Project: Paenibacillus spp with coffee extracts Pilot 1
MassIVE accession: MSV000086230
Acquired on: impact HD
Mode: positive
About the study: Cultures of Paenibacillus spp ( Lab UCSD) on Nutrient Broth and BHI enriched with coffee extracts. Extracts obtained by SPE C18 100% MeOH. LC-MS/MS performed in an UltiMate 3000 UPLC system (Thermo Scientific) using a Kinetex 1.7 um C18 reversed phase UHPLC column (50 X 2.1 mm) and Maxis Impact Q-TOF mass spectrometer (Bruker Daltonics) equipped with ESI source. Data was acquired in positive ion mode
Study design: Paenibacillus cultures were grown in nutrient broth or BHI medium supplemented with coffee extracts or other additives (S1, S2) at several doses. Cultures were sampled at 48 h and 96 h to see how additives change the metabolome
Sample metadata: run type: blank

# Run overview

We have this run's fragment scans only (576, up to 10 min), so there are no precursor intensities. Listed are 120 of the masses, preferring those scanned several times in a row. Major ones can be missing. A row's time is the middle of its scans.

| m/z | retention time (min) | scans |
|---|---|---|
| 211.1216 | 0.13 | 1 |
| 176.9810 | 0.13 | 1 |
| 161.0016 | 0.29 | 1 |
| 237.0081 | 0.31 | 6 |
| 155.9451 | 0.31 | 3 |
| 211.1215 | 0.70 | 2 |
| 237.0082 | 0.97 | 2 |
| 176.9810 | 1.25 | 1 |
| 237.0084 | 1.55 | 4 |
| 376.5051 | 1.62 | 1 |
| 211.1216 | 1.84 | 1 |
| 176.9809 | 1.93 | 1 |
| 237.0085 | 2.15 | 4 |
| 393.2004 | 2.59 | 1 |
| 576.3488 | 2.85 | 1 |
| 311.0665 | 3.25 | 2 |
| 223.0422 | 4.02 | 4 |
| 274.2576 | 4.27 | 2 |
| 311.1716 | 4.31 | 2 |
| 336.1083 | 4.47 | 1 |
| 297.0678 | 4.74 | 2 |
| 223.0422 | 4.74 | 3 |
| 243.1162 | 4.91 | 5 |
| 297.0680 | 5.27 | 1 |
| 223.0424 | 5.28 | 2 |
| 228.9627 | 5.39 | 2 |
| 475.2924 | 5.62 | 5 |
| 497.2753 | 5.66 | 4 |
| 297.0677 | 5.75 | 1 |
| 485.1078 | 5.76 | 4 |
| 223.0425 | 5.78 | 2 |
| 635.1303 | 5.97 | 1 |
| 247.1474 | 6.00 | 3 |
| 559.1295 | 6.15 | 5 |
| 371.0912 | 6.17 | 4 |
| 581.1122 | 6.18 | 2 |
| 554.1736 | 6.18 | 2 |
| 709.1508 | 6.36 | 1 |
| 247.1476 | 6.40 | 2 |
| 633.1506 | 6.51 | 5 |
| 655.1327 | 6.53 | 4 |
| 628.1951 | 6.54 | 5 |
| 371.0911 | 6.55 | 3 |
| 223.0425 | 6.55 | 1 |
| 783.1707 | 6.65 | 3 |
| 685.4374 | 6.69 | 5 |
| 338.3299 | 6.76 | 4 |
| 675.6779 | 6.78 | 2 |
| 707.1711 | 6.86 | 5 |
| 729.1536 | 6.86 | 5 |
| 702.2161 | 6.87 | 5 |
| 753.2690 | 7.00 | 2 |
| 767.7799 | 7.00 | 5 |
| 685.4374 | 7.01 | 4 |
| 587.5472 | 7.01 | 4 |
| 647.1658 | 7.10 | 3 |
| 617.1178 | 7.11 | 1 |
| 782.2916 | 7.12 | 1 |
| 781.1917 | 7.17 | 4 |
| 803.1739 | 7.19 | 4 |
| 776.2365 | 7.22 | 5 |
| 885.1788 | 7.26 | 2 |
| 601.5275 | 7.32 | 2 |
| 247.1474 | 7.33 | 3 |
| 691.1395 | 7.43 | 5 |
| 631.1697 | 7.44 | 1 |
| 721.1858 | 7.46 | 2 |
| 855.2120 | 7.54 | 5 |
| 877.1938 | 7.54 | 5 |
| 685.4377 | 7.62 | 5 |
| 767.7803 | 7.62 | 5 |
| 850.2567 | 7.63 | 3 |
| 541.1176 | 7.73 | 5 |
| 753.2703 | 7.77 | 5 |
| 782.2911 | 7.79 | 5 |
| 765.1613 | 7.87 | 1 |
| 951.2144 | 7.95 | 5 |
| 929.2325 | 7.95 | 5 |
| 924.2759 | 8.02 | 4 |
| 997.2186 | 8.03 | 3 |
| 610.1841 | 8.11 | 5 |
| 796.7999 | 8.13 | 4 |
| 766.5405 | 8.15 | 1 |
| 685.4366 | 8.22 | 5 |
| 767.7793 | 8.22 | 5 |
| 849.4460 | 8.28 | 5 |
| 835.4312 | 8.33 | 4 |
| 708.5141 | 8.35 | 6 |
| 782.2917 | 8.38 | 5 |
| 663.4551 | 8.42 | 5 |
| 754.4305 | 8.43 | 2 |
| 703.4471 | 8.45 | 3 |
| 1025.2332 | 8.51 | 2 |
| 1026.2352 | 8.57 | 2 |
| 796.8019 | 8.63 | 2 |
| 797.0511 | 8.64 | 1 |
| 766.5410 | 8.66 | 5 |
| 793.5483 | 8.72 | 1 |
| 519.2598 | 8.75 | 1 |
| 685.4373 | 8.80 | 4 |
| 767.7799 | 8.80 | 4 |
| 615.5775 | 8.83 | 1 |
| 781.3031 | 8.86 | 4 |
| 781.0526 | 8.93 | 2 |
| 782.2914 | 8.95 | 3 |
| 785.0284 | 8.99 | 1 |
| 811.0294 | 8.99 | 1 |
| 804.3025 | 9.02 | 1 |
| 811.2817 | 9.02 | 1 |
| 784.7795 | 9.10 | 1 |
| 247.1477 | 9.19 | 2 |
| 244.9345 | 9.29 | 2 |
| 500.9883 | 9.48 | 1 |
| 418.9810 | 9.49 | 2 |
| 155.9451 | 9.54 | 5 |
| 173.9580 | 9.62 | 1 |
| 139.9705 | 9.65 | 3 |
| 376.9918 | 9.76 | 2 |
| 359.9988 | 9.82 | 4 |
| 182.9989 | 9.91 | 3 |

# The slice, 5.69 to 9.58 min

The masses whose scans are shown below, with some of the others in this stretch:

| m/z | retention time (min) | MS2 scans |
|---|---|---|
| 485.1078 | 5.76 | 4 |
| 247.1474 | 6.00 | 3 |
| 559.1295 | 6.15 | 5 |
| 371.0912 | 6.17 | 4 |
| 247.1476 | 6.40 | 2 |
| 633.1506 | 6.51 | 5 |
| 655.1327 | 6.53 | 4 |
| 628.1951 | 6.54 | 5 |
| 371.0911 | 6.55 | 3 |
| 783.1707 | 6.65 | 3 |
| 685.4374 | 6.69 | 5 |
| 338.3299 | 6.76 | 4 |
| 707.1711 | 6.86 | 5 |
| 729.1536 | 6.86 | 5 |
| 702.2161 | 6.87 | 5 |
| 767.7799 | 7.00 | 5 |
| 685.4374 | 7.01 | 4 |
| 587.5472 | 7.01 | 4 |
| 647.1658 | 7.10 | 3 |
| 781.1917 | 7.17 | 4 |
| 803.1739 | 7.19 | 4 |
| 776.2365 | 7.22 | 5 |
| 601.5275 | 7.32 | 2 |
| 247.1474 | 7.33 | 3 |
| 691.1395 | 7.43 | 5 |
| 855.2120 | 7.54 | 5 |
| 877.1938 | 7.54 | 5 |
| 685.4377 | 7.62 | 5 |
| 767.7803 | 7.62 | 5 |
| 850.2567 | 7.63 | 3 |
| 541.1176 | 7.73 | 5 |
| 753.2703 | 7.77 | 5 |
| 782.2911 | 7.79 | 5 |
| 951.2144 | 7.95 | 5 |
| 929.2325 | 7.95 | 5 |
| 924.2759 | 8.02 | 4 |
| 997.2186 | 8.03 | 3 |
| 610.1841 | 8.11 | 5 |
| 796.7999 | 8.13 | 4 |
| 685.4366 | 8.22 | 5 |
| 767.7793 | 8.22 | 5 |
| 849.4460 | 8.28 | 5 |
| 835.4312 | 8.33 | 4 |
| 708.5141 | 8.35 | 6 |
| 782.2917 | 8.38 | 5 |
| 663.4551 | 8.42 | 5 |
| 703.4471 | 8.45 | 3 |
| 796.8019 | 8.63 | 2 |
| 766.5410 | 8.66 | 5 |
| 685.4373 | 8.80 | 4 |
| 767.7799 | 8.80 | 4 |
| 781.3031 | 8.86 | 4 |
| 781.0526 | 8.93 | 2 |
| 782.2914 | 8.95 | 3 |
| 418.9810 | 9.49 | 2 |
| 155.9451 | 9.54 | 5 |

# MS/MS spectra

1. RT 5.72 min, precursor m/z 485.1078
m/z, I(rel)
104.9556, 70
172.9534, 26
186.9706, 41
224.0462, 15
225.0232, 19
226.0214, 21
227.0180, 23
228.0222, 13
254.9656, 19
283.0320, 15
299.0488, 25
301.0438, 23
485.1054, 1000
Reads as metal adduct ion. Estimated probability 0.58.

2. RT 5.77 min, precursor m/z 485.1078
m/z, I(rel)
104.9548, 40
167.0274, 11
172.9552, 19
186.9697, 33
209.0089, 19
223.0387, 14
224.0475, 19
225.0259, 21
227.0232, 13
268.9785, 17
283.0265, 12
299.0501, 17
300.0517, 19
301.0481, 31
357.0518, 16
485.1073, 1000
Reads as metal adduct ion. Estimated probability 0.58.

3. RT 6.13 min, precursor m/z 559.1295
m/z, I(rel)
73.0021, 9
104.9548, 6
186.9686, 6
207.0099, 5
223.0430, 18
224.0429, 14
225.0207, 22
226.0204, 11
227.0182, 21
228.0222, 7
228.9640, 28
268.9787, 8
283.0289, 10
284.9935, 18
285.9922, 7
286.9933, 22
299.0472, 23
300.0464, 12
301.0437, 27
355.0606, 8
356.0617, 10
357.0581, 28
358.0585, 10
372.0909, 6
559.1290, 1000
Formula candidates: C17H28N4O15P+, score 0.08.

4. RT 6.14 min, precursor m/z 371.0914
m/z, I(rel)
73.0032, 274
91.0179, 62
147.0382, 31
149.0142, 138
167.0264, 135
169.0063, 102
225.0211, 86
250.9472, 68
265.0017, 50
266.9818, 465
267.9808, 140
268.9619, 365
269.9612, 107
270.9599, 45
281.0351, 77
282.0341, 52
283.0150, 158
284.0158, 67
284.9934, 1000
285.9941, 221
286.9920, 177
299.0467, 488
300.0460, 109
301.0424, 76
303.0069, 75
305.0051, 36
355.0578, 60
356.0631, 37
Reads as iron adduct ion (FeC14H23N2O6+). A better scan would help confirm this. Estimated probability 0.73.

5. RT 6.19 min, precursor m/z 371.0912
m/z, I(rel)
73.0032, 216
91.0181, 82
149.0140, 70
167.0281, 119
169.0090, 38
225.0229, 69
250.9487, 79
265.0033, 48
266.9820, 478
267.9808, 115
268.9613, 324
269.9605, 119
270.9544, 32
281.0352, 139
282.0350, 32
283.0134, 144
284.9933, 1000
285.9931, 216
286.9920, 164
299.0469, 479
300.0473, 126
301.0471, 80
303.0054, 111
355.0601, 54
Reads as iron adduct ion (FeC14H23N2O6+). A better scan would help confirm this. Estimated probability 0.73.

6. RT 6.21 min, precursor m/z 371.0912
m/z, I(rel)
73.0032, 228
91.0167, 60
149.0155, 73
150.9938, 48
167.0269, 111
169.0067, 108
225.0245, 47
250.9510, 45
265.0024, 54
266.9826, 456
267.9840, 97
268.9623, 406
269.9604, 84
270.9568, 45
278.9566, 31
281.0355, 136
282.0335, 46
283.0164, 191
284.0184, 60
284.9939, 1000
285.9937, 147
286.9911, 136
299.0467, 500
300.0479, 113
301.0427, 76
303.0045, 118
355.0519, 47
Reads as iron adduct ion (FeC14H23N2O6+). A better scan would help confirm this. Estimated probability 0.73.

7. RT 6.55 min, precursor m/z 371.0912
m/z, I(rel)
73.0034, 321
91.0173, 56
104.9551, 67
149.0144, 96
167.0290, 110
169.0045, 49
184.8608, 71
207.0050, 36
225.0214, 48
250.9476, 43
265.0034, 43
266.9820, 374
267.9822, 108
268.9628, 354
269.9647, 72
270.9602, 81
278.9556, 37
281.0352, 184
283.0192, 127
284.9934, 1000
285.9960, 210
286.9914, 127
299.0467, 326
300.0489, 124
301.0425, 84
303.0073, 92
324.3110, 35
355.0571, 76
Formula candidates: C15H19N2O7S+, score 0.20.

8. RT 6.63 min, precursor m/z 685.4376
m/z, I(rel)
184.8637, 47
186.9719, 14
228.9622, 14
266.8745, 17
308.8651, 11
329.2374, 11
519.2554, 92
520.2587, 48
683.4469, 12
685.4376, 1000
Tentative composition C42H63NaO4P+. This ion alone may not settle the call.

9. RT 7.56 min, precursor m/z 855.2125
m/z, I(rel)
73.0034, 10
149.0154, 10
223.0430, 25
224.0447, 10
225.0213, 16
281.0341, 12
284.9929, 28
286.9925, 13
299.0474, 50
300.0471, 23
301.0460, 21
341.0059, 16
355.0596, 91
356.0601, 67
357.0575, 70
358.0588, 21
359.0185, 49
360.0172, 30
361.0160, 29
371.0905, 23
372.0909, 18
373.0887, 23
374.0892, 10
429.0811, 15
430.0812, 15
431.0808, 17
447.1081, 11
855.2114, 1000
Tentative composition C42H40NaO18+. A better scan would help confirm this. Estimated probability 0.86.
Peaks: m/z 855.2114 precursor; m/z 447.1081 C25H19O8+; m/z 373.0887 C17H18NaO8+; m/z 361.0160 C14H10NaO10+; m/z 357.0575 C16H14NaO8+; m/z 301.0460 C17H10NaO4+; m/z 300.0471 C12H12O9+•; m/z 223.0430 C5H12NaO8+

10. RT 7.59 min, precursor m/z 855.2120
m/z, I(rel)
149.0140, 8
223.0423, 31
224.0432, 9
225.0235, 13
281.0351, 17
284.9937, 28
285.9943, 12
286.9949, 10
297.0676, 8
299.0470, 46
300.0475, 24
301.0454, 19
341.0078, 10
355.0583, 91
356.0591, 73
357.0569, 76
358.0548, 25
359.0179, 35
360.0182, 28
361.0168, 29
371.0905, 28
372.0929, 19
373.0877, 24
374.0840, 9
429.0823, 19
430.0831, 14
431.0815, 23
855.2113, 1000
Tentative composition C42H40NaO18+. A better scan would help confirm this. Estimated probability 0.78.
Peaks: m/z 855.2113 precursor; m/z 429.0823 C21H17O10+; m/z 361.0168 C14H10NaO10+; m/z 358.0548 C14H14O11+•; m/z 357.0569 C16H14NaO8+; m/z 300.0475 C12H12O9+•; m/z 225.0235 C6H9O9+; m/z 223.0423 C5H12NaO8+

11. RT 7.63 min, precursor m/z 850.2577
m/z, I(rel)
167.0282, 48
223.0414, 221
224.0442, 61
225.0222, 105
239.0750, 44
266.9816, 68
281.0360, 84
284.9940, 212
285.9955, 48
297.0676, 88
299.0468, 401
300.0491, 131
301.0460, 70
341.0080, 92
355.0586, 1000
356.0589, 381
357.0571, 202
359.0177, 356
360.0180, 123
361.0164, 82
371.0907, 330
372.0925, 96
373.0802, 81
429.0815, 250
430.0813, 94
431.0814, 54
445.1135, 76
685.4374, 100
Tentative composition C42H44NO18+. This ion alone may not settle the call. Estimated probability 0.78.
Peaks: m/z 445.1135 C22H21O10+; m/z 431.0814 C17H19O13+; m/z 430.0813 C13H20NO15+; m/z 429.0815 C21H17O10+; m/z 371.0907 C23H15O5+; m/z 360.0180 C12H10NO12+; m/z 356.0589 C11H16O13+•; m/z 239.0750 C8H15O8+

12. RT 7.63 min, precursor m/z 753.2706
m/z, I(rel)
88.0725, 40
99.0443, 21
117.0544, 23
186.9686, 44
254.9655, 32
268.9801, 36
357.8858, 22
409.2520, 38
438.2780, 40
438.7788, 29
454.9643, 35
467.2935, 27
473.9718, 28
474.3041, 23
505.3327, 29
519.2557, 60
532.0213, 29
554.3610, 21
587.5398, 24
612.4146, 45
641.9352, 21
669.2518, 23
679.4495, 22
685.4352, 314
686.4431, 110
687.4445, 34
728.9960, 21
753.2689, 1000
No annotation.

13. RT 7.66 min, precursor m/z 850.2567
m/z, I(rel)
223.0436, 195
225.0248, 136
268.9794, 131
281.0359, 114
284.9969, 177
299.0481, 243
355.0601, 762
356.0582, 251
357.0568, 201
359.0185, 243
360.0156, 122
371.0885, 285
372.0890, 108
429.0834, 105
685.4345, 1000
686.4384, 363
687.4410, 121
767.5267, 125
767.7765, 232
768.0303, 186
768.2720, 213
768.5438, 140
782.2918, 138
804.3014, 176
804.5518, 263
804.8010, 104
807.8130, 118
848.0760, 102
Tentative composition C42H44NO18+. This ion alone may not settle the call.

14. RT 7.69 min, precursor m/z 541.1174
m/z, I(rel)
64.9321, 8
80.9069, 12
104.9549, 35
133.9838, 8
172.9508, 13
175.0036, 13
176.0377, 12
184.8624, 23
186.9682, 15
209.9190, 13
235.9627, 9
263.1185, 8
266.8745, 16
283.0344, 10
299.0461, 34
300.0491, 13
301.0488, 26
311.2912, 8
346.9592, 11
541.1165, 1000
Reads as inorganic or metal-containing ion. A better scan would help confirm this. Estimated probability 0.78.

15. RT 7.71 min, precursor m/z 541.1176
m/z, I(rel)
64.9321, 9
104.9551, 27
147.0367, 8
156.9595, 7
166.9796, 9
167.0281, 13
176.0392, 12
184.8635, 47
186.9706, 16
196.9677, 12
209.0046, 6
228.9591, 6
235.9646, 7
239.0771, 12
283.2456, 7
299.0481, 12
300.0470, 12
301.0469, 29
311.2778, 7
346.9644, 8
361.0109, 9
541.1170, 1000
Reads as inorganic or metal-containing ion. A better scan would help confirm this. Estimated probability 0.75.

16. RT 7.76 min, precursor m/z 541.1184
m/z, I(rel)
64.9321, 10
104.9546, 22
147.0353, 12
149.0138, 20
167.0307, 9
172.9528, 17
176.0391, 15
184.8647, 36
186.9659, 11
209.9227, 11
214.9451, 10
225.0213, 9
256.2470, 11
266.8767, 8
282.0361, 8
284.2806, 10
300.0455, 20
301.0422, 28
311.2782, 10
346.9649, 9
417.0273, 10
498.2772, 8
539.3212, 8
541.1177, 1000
Reads as inorganic or metal-containing ion. A better scan would help confirm this. Estimated probability 0.78.

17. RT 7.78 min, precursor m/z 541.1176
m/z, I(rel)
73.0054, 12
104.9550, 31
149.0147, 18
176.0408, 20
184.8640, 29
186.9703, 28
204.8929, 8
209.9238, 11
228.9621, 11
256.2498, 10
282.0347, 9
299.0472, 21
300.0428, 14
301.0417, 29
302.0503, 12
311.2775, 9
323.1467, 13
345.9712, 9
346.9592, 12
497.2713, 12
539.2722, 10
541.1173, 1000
Reads as inorganic or metal-containing ion. A better scan would help confirm this. Estimated probability 0.76.

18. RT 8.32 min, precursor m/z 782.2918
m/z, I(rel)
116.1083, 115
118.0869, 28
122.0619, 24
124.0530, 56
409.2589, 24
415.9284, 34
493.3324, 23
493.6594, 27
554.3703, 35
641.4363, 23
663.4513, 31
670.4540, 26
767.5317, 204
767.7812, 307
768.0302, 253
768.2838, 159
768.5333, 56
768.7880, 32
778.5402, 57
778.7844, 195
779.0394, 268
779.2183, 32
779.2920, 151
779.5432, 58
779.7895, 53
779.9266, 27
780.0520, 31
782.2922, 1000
Unassigned.

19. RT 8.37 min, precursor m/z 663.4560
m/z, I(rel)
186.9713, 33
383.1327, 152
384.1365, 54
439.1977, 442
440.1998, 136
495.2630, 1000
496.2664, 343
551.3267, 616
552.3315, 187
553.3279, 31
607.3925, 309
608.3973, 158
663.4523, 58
Tentative composition C42H64O4P+. The call may need more than this one scan.

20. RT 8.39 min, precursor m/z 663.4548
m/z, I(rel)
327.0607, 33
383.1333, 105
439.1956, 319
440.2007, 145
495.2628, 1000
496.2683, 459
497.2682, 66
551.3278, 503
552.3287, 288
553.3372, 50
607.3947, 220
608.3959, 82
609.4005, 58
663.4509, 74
Tentative composition C42H64O4P+. The call may need more than this one scan.

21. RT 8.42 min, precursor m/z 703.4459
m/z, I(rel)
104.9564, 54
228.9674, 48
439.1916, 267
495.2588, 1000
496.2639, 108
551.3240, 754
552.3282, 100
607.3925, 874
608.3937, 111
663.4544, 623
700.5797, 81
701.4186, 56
Tentative composition C42H65NaO5P+. Estimated probability 0.87.
Peaks: m/z 607.3925 C38H56O4P+; m/z 551.3240 C32H49NaO4P+

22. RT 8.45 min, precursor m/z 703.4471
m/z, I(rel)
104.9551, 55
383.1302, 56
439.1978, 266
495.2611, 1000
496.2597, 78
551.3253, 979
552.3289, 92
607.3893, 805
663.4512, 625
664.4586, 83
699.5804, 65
Tentative composition C42H65NaO5P+. Estimated probability 0.87.
Peaks: m/z 551.3253 C32H49NaO4P+; m/z 495.2611 C28H41NaO4P+

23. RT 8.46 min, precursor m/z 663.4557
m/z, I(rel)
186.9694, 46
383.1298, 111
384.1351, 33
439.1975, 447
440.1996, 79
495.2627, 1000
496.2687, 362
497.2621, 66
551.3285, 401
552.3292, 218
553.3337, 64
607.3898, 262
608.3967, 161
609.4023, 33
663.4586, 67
Tentative composition C42H64O4P+. The call may need more than this one scan.

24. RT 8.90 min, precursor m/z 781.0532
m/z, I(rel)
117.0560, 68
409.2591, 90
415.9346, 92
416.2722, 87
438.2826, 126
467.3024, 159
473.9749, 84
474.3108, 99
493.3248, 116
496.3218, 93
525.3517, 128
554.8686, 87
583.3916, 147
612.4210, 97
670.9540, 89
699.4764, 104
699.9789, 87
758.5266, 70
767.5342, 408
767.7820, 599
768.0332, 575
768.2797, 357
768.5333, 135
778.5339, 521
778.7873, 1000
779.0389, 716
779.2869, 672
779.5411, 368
Tentative composition C34H21O22+. A better scan would help confirm this. Much of the strong signal is not assigned to this ion.

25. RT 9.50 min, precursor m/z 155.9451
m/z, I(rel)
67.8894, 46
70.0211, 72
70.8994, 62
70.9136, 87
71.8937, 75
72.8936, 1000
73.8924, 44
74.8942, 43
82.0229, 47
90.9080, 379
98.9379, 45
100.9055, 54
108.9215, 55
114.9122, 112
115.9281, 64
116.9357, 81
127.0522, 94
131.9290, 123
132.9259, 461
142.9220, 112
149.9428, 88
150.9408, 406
Reads as inorganic or metal-containing ion. Estimated probability 0.80.

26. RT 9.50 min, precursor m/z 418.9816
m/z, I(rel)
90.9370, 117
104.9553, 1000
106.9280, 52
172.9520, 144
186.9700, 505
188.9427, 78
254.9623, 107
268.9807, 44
Reads as inorganic or metal-containing ion. Estimated probability 0.80.

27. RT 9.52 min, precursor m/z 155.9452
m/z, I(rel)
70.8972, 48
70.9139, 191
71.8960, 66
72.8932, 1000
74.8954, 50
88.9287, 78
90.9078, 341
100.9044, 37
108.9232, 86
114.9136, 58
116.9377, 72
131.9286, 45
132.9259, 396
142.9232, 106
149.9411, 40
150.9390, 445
Reads as inorganic or metal-containing ion. Estimated probability 0.80.

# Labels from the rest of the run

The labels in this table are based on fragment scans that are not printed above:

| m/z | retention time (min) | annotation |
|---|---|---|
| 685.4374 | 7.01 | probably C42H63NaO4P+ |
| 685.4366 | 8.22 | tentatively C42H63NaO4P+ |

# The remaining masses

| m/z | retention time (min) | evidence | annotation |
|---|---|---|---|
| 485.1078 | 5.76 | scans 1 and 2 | probably a metal adduct ion |
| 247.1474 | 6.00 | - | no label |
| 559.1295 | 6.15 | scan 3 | no label |
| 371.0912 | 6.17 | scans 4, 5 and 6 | probably an iron adduct ion |
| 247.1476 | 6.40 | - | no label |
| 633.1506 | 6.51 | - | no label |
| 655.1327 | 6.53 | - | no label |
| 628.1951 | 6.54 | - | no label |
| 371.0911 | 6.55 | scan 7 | no label |
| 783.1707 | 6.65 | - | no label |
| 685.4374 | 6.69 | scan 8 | tentatively C42H63NaO4P+ |
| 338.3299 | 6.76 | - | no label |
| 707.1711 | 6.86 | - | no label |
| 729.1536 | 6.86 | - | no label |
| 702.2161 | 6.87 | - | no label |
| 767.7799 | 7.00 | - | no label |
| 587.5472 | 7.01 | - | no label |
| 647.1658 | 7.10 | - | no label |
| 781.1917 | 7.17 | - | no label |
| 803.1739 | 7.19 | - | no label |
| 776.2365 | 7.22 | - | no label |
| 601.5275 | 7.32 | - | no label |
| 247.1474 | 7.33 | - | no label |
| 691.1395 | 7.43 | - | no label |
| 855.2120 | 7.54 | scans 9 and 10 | tentatively C42H40NaO18+ |
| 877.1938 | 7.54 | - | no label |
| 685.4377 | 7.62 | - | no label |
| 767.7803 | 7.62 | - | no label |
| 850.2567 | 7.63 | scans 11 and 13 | tentatively C42H44NO18+ |
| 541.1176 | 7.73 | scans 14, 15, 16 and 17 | probably an inorganic or metal-containing ion |
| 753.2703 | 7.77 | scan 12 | no label |
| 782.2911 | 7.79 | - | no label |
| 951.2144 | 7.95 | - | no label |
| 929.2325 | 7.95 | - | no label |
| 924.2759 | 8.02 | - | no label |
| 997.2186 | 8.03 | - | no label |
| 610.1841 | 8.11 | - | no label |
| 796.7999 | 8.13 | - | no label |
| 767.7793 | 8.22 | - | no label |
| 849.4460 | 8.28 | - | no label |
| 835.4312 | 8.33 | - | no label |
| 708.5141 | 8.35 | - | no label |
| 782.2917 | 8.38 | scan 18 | no label |
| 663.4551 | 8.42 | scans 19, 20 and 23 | tentatively C42H64O4P+ |
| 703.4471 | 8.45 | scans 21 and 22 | tentatively C42H65NaO5P+ |
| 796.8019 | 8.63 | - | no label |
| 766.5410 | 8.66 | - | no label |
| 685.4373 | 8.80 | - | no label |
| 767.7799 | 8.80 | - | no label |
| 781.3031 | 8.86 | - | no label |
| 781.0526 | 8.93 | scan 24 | tentatively C34H21O22+ (the spectrum may be mixed) |
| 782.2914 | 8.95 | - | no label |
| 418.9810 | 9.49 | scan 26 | probably an inorganic or metal-containing ion |
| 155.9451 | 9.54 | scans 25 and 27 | probably an inorganic or metal-containing ion |